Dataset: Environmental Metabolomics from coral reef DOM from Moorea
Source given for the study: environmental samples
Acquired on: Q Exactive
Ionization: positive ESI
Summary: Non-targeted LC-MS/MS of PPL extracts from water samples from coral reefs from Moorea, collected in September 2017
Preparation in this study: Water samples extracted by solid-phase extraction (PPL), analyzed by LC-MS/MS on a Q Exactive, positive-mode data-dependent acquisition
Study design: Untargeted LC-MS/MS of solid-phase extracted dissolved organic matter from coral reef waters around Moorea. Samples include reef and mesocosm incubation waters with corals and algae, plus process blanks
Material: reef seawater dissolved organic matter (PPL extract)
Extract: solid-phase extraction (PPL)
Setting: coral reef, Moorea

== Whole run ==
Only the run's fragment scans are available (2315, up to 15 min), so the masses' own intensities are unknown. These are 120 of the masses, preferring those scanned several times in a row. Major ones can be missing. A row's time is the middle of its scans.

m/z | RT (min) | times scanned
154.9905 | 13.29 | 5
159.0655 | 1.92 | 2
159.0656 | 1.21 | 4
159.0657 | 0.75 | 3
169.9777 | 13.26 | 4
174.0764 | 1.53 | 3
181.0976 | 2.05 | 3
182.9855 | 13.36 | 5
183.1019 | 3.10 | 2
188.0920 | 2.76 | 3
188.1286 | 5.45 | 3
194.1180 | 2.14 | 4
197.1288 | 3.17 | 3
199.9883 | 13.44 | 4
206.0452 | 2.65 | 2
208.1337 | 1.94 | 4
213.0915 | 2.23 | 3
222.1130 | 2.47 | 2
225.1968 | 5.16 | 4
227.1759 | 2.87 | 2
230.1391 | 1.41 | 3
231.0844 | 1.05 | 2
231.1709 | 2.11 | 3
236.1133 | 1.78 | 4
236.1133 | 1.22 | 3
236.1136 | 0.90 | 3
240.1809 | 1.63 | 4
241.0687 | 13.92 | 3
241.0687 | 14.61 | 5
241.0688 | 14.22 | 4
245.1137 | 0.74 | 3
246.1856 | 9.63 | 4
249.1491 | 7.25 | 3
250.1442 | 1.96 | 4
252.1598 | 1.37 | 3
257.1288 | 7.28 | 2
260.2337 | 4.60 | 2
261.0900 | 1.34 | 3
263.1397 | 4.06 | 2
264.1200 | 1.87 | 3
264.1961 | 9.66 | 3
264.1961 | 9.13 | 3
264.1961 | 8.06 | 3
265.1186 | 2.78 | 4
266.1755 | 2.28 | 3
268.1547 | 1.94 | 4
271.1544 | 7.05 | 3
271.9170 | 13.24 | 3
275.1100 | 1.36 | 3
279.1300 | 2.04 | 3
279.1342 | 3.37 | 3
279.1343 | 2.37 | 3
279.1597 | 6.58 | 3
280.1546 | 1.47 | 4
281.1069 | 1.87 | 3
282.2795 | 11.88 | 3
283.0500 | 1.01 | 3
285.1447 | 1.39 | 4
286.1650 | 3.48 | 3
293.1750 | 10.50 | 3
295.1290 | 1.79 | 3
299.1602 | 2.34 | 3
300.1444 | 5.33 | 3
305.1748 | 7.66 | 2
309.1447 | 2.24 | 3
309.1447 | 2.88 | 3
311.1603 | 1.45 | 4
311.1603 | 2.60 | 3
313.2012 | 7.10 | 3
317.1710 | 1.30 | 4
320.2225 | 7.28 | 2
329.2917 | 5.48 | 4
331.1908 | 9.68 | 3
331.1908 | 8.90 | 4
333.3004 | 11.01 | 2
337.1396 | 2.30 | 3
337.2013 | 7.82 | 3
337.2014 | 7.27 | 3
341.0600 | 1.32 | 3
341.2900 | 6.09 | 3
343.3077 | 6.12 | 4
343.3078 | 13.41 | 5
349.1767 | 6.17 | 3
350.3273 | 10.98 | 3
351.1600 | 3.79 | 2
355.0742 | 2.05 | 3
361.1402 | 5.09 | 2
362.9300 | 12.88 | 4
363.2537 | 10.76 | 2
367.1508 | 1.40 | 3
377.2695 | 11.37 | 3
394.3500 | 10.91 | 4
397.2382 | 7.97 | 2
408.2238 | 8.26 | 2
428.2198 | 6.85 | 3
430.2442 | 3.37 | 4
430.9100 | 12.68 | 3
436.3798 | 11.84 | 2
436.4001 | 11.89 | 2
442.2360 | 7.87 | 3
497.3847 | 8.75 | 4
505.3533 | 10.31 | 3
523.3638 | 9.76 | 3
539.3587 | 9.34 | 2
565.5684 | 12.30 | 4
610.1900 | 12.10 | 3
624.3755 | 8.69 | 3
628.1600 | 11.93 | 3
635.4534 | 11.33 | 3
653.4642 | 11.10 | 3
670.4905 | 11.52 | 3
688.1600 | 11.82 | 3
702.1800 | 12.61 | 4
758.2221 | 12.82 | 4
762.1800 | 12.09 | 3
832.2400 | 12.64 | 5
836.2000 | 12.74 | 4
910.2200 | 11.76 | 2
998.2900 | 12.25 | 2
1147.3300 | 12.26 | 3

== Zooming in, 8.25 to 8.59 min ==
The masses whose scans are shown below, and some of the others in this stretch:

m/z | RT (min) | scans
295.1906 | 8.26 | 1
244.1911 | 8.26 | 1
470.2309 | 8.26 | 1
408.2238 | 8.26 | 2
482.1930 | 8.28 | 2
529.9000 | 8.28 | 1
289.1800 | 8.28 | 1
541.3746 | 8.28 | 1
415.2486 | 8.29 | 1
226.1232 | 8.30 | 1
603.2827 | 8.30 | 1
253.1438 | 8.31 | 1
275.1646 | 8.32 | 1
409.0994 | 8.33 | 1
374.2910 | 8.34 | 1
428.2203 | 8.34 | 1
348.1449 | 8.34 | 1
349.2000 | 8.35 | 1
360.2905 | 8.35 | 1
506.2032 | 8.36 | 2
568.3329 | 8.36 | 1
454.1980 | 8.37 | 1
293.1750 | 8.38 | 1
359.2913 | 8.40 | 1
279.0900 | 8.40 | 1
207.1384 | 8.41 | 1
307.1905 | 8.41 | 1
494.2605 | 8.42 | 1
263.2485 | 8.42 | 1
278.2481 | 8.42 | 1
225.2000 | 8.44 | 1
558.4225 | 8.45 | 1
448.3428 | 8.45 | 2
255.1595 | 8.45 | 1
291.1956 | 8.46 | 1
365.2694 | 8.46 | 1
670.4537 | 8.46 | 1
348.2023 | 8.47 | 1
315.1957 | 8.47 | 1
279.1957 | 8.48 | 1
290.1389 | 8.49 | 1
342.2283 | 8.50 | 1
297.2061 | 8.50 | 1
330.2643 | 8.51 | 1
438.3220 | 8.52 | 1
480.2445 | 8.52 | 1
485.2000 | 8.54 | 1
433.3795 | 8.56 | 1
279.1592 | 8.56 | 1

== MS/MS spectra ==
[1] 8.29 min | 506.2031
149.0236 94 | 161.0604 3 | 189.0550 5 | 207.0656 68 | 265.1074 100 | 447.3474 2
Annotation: C25H32NO10+; most likely C25H28O10 as [M+NH4]+. No structure assigned. Class: Carboxylic acids and derivatives.
Assigned peaks:
149.0236 C8H5O3+
189.0550 C11H9O3+
207.0656 C11H11O4+
265.1074 C14H17O5+
Candidates for C25H28O10 [M+NH4]+, with the chance of each:
6% CC(O)COC(=O)c1ccc(C(=O)OCC(C)OC(=O)c2ccc(C(=O)OCC(C)O)cc2)cc1
4% CC(O)COC(=O)c1ccccc1C(=O)OCC(C)OC(=O)c1ccccc1C(=O)OCC(C)O (in silico)
90% not listed

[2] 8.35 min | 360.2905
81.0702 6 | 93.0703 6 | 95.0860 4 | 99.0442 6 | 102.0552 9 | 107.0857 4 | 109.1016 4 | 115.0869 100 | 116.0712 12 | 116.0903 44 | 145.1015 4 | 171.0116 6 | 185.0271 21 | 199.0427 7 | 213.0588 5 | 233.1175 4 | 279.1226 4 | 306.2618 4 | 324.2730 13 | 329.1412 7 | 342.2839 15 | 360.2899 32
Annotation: Small ions: 116.0712 C5H10NO2+, 115.0869 C5H11N2O+, 102.0552 C4H8NO2+, 99.0442 C5H7O2+, 93.0703 C7H9+, 81.0702 C6H9+. No confident formula. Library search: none.

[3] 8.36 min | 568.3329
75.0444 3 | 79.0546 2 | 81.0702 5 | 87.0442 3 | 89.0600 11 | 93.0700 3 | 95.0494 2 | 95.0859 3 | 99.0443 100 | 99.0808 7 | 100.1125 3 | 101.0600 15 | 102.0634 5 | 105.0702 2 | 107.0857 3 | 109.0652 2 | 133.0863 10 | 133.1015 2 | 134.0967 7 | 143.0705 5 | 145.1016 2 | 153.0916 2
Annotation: C26H50NO12+; most likely C26H46O12 as [M+NH4]+. No structure assigned. Class: Carboxylic acids and derivatives.
Assigned peaks:
81.0702 C6H9+
89.0600 C4H9O2+
99.0443 C5H7O2+
99.0808 C6H11O+
101.0600 C5H9O2+
133.0863 C6H13O3+
143.0705 C7H11O3+

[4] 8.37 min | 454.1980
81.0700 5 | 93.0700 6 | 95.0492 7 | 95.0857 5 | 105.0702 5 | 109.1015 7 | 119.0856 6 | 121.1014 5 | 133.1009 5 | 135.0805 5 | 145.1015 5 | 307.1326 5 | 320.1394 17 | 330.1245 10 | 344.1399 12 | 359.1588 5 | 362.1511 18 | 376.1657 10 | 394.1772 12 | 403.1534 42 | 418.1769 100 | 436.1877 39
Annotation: C24H28N3O6+; most likely C24H27N3O6 as [M+H]+. No structure assigned.
Assigned peaks:
81.0700 C6H9+
93.0700 C7H9+
95.0492 C6H7O+
95.0857 C7H11+
105.0702 C8H9+
109.1015 C8H13+
119.0856 C9H11+
121.1014 C9H13+
133.1009 C10H13+
135.0805 C9H11O+
145.1015 C11H13+
307.1326 C20H19O3+ loss of C4H9N3O3
320.1394 C19H18N3O2+ loss of C5H10O4
344.1399 C21H18N3O2+
362.1511 C21H20N3O3+ loss of C3H8O3
376.1657 C22H22N3O3+ loss of C2H6O3
394.1772 C22H24N3O4+ loss of C2H4O2
403.1534 C23H21N3O4+•
418.1769 C24H24N3O4+ loss of 2 H2O
436.1877 C24H26N3O5+ loss of H2O

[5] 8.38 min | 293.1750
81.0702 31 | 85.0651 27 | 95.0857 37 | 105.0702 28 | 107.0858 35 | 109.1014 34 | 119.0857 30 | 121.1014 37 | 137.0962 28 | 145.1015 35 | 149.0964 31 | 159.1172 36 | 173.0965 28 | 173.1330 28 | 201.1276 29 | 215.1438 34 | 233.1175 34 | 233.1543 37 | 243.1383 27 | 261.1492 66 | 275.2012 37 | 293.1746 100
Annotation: The ion is C17H25O4+. A better scan would help confirm this.
Assigned peaks:
81.0702 C6H9+
85.0651 C5H9O+
95.0857 C7H11+ loss of C10H14O4
105.0702 C8H9+ loss of C9H16O4
107.0858 C8H11+ loss of C9H14O4
109.1014 C8H13+ loss of C9H12O4
119.0857 C9H11+ loss of C8H14O4
121.1014 C9H13+ loss of C8H12O4
137.0962 C9H13O+ loss of C8H12O3
145.1015 C11H13+ loss of C6H12O4
149.0964 C10H13O+ loss of C7H12O3
159.1172 C12H15+ loss of C5H10O4
173.0965 C12H13O+ loss of C5H12O3
173.1330 C13H17+ loss of C4H8O4
201.1276 C14H17O+ loss of C3H8O3
215.1438 C15H19O+ loss of C2H6O3
233.1175 C14H17O3+ loss of C3H8O
233.1543 C15H21O2+ loss of C2H4O2
243.1383 C16H19O2+
261.1492 C16H21O3+ loss of CH4O
293.1746 C17H25O4+ (precursor)

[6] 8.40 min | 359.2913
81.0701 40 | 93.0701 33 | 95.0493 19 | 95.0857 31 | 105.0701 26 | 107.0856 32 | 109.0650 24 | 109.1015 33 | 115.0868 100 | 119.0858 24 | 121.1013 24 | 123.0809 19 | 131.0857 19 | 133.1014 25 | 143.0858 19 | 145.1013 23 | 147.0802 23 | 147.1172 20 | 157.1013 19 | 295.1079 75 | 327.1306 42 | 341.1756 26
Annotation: C19H39N2O4+; most likely C19H38N2O4 as [M+H]+. No structure assigned. A better scan would help confirm this.
Assigned peaks:
81.0701 C6H9+
93.0701 C7H9+
95.0493 C6H7O+
95.0857 C7H11+
105.0701 C8H9+
107.0856 C8H11+
109.0650 C7H9O+
109.1015 C8H13+
115.0868 C5H11N2O+
119.0858 C9H11+
121.1013 C9H13+
123.0809 C8H11O+
131.0857 C10H11+
133.1014 C10H13+
143.0858 C11H11+
145.1013 C11H13+
147.0802 C10H11O+
147.1172 C11H15+
157.1013 C12H13+

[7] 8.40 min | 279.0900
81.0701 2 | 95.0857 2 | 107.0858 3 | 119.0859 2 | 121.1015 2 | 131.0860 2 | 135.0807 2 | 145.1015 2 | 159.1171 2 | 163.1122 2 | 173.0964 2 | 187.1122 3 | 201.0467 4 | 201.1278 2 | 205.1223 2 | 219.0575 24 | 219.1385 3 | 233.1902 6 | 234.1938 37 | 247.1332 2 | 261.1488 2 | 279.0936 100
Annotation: Small ions: 163.1122 C11H15O+, 159.1171 C12H15+, 145.1015 C11H13+, 135.0807 C9H11O+, 131.0860 C10H11+, 119.0859 C9H11+, 107.0858 C8H11+, 95.0857 C7H11+, 81.0701 C6H9+. No confident formula. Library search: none.

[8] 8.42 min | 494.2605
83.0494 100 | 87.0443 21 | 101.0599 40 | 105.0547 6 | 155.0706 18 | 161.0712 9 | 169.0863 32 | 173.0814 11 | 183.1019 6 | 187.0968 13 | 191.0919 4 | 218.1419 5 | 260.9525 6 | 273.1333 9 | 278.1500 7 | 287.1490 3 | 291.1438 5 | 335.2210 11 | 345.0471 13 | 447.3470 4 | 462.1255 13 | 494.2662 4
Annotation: C22H40NO11+; most likely C22H36O11 as [M+NH4]+. No structure assigned. Class: Carboxylic acids and derivatives.
Assigned peaks:
83.0494 C5H7O+
87.0443 C4H7O2+
101.0599 C5H9O2+
105.0547 C4H9O3+
155.0706 C8H11O3+
169.0863 C9H13O3+
173.0814 C8H13O4+
183.1019 C10H15O3+
187.0968 C9H15O4+
191.0919 C8H15O5+
273.1333 C13H21O6+
291.1438 C13H23O7+
494.2662 C22H40NO11+ (precursor)

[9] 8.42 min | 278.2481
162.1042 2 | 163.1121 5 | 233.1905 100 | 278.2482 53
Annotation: The ion is C18H32NO+. Class: Benzene and substituted derivatives.
Assigned peaks:
163.1121 C11H15O+ loss of C7H17N
233.1905 C16H25O+ loss of C2H7N
278.2482 C18H32NO+ (precursor)

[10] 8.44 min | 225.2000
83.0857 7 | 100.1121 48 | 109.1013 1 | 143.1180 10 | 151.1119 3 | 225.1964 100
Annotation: No confident formula. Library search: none.

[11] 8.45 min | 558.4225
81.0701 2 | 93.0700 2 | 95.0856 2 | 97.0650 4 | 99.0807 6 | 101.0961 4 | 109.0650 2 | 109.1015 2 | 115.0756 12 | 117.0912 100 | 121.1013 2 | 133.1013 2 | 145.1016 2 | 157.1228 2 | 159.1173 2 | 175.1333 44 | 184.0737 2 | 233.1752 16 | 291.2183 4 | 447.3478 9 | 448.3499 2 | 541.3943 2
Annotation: Tentatively PPG (9), CC(O)COC(C)COC(C)COC(C)COC(C)COC(C)COC(C)COC(C)COC(C)CO (C27H56O10, [M+NH4]+).
Assigned peaks:
99.0807 C6H11O+
115.0756 C6H11O2+
117.0912 C6H13O2+
175.1333 C9H19O3+
233.1752 C12H25O4+
Candidates for C27H56O10 [M+NH4]+, with the chance of each:
66% PPG (9), CC(O)COC(C)COC(C)COC(C)COC(C)COC(C)COC(C)COC(C)COC(C)CO
34% not listed

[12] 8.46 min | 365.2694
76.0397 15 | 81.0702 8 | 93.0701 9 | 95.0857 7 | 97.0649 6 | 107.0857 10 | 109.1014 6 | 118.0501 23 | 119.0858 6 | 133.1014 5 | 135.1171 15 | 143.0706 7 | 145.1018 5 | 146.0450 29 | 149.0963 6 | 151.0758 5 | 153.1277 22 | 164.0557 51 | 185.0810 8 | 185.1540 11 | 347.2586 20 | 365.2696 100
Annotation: Ion formula probably C22H37O4+.
Assigned peaks:
81.0702 C6H9+
93.0701 C7H9+
95.0857 C7H11+
97.0649 C6H9O+
107.0857 C8H11+
109.1014 C8H13+
119.0858 C9H11+
133.1014 C10H13+
135.1171 C10H15+
143.0706 C7H11O3+
145.1018 C11H13+
149.0963 C10H13O+
151.0758 C9H11O2+
153.1277 C10H17O+
185.0810 C9H13O4+ loss of C13H24
185.1540 C11H21O2+ loss of C11H16O2
347.2586 C22H35O3+ loss of H2O
365.2696 C22H37O4+ (precursor)
Candidates, with the chance of each:
22% misoprostol, CCCCC(C)(O)CC=CC1C(O)CC(=O)C1CCCCCCC(=O)OC as [M+H-H2O]+
4% CCCCC(C)(O)CC=CC1C=CC(=O)C1CCCCCCC(=O)OC as [M+H]+
74% not listed

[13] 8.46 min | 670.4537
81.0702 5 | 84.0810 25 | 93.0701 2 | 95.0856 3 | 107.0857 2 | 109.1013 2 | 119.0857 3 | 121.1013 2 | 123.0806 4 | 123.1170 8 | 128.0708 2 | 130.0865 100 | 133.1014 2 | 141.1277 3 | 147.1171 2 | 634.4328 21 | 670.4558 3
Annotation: The ion is C36H64NO10+.
Assigned peaks:
81.0702 C6H9+
84.0810 C5H10N+
123.0806 C8H11O+
123.1170 C9H15+
130.0865 C6H12NO2+
634.4328 C36H60NO8+ loss of 2 H2O
670.4558 C36H64NO10+ (precursor)

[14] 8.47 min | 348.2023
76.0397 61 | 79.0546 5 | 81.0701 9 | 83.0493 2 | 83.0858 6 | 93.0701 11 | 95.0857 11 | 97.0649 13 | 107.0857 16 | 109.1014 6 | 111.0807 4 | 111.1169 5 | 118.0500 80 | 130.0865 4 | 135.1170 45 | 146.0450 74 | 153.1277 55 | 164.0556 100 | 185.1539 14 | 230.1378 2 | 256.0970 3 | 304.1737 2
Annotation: Ion formula probably C16H30NO7+.
Assigned peaks:
76.0397 C2H6NO2+
79.0546 C6H7+
81.0701 C6H9+
83.0858 C6H11+
93.0701 C7H9+
95.0857 C7H11+
97.0649 C6H9O+
107.0857 C8H11+
109.1014 C8H13+
111.0807 C7H11O+
111.1169 C8H15+
118.0500 C4H8NO3+
130.0865 C6H12NO2+
135.1170 C10H15+
146.0450 C5H8NO4+
153.1277 C10H17O+ loss of C6H13NO6
164.0556 C5H10NO5+ loss of C11H20O2
185.1539 C11H21O2+ loss of C5H9NO5

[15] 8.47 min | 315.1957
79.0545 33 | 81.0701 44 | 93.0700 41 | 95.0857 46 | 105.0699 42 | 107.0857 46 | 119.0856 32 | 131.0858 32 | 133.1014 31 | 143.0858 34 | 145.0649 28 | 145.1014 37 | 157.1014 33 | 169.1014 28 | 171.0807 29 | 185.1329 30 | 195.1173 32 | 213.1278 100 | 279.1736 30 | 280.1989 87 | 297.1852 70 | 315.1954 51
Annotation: The ion is C20H27O3+.
Assigned peaks:
79.0545 C6H7+
81.0701 C6H9+
93.0700 C7H9+
95.0857 C7H11+
105.0699 C8H9+
107.0857 C8H11+
119.0856 C9H11+ loss of C11H16O3
131.0858 C10H11+ loss of C10H16O3
133.1014 C10H13+ loss of C10H14O3
143.0858 C11H11+ loss of C9H16O3
145.0649 C10H9O+ loss of C10H18O2
145.1014 C11H13+ loss of C9H14O3
157.1014 C12H13+ loss of C8H14O3
169.1014 C13H13+ loss of C7H14O3
171.0807 C12H11O+ loss of C8H16O2
185.1329 C14H17+ loss of C6H10O3
195.1173 C15H15+ loss of C5H12O3
213.1278 C15H17O+ loss of C5H10O2
297.1852 C20H25O2+ loss of H2O
315.1954 C20H27O3+ (precursor)
Candidates for C20H28O4 [M+H-H2O]+, with the chance of each:
6% Prostaglandin A3, CCC=CCC(O)C=CC1C=CC(=O)C1CC=CCCCC(=O)O
4% Delta(12)-prostaglandin J3, CCC=CCC(O)CC=C1C(=O)C=CC1CC=CCCCC(=O)O
90% not listed

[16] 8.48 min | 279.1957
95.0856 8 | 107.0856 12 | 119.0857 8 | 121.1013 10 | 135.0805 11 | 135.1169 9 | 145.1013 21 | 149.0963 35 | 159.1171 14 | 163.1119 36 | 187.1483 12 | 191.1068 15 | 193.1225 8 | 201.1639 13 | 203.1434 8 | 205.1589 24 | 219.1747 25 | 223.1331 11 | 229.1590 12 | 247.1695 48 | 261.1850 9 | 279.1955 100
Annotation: Level 3: related to the [M+H]+ ion of Methyl jasmonate, CCC=CCC1C(=O)CCC1CC(=O)OC, with +C4H6 (+54.0470 Da). Ion C17H27O3+, neutral C17H26O3. The scaffold is a hypothesis.
Assigned peaks:
95.0856 C7H11+ loss of C10H16O3
107.0856 C8H11+ loss of C9H16O3
119.0857 C9H11+ loss of C8H16O3
121.1013 C9H13+ loss of C8H14O3
135.1169 C10H15+ loss of C7H12O3
145.1013 C11H13+ loss of C6H14O3
149.0963 C10H13O+ loss of C7H14O2
159.1171 C12H15+ loss of C5H12O3
163.1119 C11H15O+ loss of C6H12O2
187.1483 C14H19+ loss of C3H8O3
191.1068 C12H15O2+ loss of C5H12O
193.1225 C12H17O2+ loss of C5H10O
201.1639 C15H21+ loss of C2H6O3
203.1434 C14H19O+ loss of C3H8O2
205.1589 C14H21O+ loss of C3H6O2
219.1747 C15H23O+ loss of C2H4O2
223.1331 C13H19O3+ loss of C4H8
229.1590 C16H21O+
247.1695 C16H23O2+ loss of CH4O
261.1850 C17H25O2+ loss of H2O
279.1955 C17H27O3+ (precursor)

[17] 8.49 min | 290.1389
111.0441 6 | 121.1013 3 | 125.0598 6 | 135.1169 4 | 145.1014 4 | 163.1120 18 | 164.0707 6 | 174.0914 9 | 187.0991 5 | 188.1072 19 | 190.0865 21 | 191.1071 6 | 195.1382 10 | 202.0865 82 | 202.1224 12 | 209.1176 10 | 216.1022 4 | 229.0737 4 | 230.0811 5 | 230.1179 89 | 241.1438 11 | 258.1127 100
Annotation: C16H20NO4+; most likely C16H19NO4 as [M+H]+. No structure assigned.
Assigned peaks:
111.0441 C6H7O2+ loss of C10H13NO2
125.0598 C7H9O2+ loss of C9H11NO2
163.1120 C11H15O+ loss of C5H5NO3
164.0707 C9H10NO2+ loss of C7H10O2
174.0914 C11H12NO+ loss of C5H8O3
188.1072 C12H14NO+ loss of C4H6O3
190.0865 C11H12NO2+ loss of C5H8O2
191.1071 C12H15O2+ loss of C4H5NO2
202.0865 C12H12NO2+ loss of C4H8O2
202.1224 C13H16NO+ loss of C3H4O3
209.1176 C12H17O3+ loss of C4H3NO
216.1022 C13H14NO2+ loss of C3H6O2
230.0811 C13H12NO3+ loss of C3H8O
230.1179 C14H16NO2+ loss of C2H4O2
258.1127 C15H16NO3+ loss of CH4O

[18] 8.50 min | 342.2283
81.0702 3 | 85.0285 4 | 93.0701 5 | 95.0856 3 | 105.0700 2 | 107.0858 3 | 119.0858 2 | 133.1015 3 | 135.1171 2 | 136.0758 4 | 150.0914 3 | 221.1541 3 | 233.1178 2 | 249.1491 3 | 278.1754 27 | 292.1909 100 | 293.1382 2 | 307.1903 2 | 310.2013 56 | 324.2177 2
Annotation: C18H32NO5+; most likely C18H31NO5 as [M+H]+. No structure assigned.
Assigned peaks:
93.0701 C7H9+
136.0758 C8H10NO+
278.1754 C16H24NO3+
292.1909 C17H26NO3+
310.2013 C17H28NO4+ loss of CH4O

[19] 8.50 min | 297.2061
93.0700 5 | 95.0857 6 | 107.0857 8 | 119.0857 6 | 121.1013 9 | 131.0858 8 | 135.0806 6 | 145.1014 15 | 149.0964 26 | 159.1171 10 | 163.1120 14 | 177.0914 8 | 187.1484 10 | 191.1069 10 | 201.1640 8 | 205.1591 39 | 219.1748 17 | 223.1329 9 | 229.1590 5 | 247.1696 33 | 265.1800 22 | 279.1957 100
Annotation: C17H29O4+; most likely C17H28O4 as [M+H]+. No structure assigned.
Assigned peaks:
93.0700 C7H9+
95.0857 C7H11+
107.0857 C8H11+ loss of C9H18O4
119.0857 C9H11+ loss of C8H18O4
121.1013 C9H13+ loss of C8H16O4
131.0858 C10H11+
135.0806 C9H11O+ loss of C8H18O3
145.1014 C11H13+
149.0964 C10H13O+ loss of C7H16O3
159.1171 C12H15+
163.1120 C11H15O+ loss of C6H14O3
187.1484 C14H19+
201.1640 C15H21+
205.1591 C14H21O+ loss of C3H8O3
219.1748 C15H23O+ loss of C2H6O3
223.1329 C13H19O3+ loss of C4H10O
229.1590 C16H21O+
247.1696 C16H23O2+
265.1800 C16H25O3+ loss of CH4O
279.1957 C17H27O3+ loss of H2O

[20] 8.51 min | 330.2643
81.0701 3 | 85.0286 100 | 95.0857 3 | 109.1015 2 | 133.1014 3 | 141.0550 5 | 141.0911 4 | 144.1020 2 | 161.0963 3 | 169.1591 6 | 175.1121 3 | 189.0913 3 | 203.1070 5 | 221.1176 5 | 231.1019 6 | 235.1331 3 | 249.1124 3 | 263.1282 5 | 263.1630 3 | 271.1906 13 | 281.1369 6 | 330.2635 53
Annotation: Lipid: CAR 11:0 (C18H35NO4, [M+H]+).
Assigned peaks:
85.0286 C4H5O2+
141.0550 C7H9O3+
141.0911 C8H13O2+ loss of C10H23NO2
169.1591 C11H21O+ loss of C7H15NO3
271.1906 C15H27O4+ loss of C3H9N
330.2635 C18H36NO4+ (precursor)

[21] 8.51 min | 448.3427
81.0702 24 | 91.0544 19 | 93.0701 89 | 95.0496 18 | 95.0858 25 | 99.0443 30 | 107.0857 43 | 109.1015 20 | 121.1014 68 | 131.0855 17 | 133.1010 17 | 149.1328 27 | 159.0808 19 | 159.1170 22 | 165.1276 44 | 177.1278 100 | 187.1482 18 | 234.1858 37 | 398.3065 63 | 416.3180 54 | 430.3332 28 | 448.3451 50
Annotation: The ion is C27H46NO4+.
Assigned peaks:
81.0702 C6H9+
91.0544 C7H7+
93.0701 C7H9+
95.0496 C6H7O+
95.0858 C7H11+
99.0443 C5H7O2+
107.0857 C8H11+
109.1015 C8H13+
121.1014 C9H13+
131.0855 C10H11+
133.1010 C10H13+
149.1328 C11H17+
159.0808 C11H11O+
159.1170 C12H15+
165.1276 C11H17O+
177.1278 C12H17O+
187.1482 C14H19+
234.1858 C15H24NO+
398.3065 C26H40NO2+
416.3180 C26H42NO3+ loss of CH4O
430.3332 C27H44NO3+ loss of H2O
448.3451 C27H46NO4+ (precursor)

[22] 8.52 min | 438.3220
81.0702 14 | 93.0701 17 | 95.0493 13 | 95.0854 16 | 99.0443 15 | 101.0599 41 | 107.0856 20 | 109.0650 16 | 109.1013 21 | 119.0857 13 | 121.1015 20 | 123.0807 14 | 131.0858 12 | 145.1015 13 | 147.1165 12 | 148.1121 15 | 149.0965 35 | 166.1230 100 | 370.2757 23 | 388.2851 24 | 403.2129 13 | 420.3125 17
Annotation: Ion formula probably C25H44NO5+.
Assigned peaks:
81.0702 C6H9+
93.0701 C7H9+
95.0493 C6H7O+
95.0854 C7H11+
99.0443 C5H7O2+
101.0599 C5H9O2+
107.0856 C8H11+
109.0650 C7H9O+
109.1013 C8H13+
119.0857 C9H11+
121.1015 C9H13+
123.0807 C8H11O+
131.0858 C10H11+
145.1015 C11H13+
147.1165 C11H15+
148.1121 C10H14N+
149.0965 C10H13O+
166.1230 C10H16NO+
370.2757 C24H36NO2+
388.2851 C24H38NO3+
420.3125 C25H42NO4+ loss of H2O

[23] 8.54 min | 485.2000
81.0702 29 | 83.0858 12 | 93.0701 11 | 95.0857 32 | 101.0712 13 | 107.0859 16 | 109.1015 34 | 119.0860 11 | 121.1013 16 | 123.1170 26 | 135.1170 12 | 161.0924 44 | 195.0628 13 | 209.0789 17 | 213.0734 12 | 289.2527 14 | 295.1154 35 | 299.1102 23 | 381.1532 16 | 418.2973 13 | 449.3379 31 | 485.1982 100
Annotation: C21H34NaO11+; most likely C21H34O11 as [M+Na]+. No structure assigned. Class: Carboxylic acids and derivatives. A better scan would help confirm this.
Assigned peaks:
81.0702 C6H9+
83.0858 C6H11+
93.0701 C7H9+
95.0857 C7H11+
107.0859 C8H11+
109.1015 C8H13+
119.0860 C9H11+
121.1013 C9H13+
123.1170 C9H15+
135.1170 C10H15+
195.0628 C8H12NaO4+
209.0789 C9H14NaO4+
213.0734 C8H14NaO5+
295.1154 C13H20NaO6+ loss of C8H14O5
299.1102 C12H20NaO7+ loss of C9H14O4
381.1532 C17H26NaO8+ loss of C4H8O3
485.1982 C21H34NaO11+ (precursor)
Candidates for C21H34O11 [M+Na]+, with the chance of each:
21% COC(=O)CC(C)OC(=O)CC(C)OC(=O)CC(C)OC(=O)CC(C)OC(=O)CC(C)O (in silico)
79% not listed

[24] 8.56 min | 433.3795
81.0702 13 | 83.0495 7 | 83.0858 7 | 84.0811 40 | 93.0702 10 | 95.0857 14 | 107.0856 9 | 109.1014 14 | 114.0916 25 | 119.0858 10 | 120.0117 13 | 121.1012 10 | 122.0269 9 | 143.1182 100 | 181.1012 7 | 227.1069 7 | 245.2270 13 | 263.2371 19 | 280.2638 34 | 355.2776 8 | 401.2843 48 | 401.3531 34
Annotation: Mass differences fit CH4O to 401.3531. Small ions: 143.1182 C7H15N2O+, 121.1012 C9H13+, 119.0858 C9H11+, 114.0916 C6H12NO+, 109.1014 C8H13+, 107.0856 C8H11+, 95.0857 C7H11+, 93.0702 C7H9+, 84.0811 C5H10N+, 83.0858 C6H11+, 83.0495 C5H7O+, 81.0702 C6H9+. Commonly read as 84.0811 (lysine or pipecolate immonium), though other structures fit. No confident formula. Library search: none.

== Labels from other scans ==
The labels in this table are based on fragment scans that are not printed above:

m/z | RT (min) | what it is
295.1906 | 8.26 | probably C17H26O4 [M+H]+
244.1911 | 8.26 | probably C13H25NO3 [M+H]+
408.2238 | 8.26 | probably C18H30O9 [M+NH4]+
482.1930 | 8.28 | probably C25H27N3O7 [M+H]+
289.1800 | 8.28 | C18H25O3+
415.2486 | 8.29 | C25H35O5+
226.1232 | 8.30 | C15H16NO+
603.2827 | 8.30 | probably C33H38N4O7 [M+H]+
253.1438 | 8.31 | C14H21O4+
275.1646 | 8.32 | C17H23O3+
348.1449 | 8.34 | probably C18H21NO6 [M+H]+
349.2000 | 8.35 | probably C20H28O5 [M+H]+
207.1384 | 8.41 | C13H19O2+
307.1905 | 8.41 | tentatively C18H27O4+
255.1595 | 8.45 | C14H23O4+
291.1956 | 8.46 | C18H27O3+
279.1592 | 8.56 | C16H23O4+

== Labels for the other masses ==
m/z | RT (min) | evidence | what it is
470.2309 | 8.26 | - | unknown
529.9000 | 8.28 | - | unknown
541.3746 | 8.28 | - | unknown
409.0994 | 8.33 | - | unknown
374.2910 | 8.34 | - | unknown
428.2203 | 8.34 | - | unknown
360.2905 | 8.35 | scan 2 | unknown
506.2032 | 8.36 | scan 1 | probably C25H28O10 [M+NH4]+
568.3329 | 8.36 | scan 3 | probably C26H46O12 [M+NH4]+
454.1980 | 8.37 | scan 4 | probably C24H27N3O6 [M+H]+
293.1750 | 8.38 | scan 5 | probably C17H25O4+
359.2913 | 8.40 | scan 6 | probably C19H38N2O4 [M+H]+
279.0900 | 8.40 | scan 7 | unknown
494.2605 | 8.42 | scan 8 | probably C22H36O11 [M+NH4]+
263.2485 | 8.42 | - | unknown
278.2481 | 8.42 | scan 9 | C18H32NO+
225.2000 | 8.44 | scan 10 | unknown
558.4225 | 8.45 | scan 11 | tentatively PPG (9), C27H56O10 [M+NH4]+, usually a lab contaminant
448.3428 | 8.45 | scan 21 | C27H46NO4+
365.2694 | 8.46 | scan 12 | tentatively C22H37O4+
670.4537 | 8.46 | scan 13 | C36H64NO10+
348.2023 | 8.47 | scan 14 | tentatively C16H30NO7+
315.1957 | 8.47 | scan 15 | C20H27O3+
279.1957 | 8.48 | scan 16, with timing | probably [M+H-H2O]+ of the molecule that gives 297.2061 (C17H28O4)
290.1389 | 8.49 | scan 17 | probably C16H19NO4 [M+H]+
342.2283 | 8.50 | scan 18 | probably C18H31NO5 [M+H]+
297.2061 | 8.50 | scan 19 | probably C17H28O4 [M+H]+
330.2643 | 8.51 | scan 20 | CAR 11:0, C18H35NO4 [M+H]+
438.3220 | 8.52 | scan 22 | tentatively C25H44NO5+
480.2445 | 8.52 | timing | probably [M+NH4]+ of the molecule that gives 485.2000 (C21H34O11)
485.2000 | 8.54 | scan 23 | probably C21H34O11 [M+Na]+
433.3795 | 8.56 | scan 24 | unknown

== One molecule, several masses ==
- At 8.50 min, 2 masses probably come from one molecule, C17H28O4: 297.2061 [M+H]+ and 279.1957 [M+H-H2O]+.
- At 8.54 min, 2 masses probably come from one molecule, C21H34O11: 485.2000 [M+Na]+ and 480.2445 [M+NH4]+.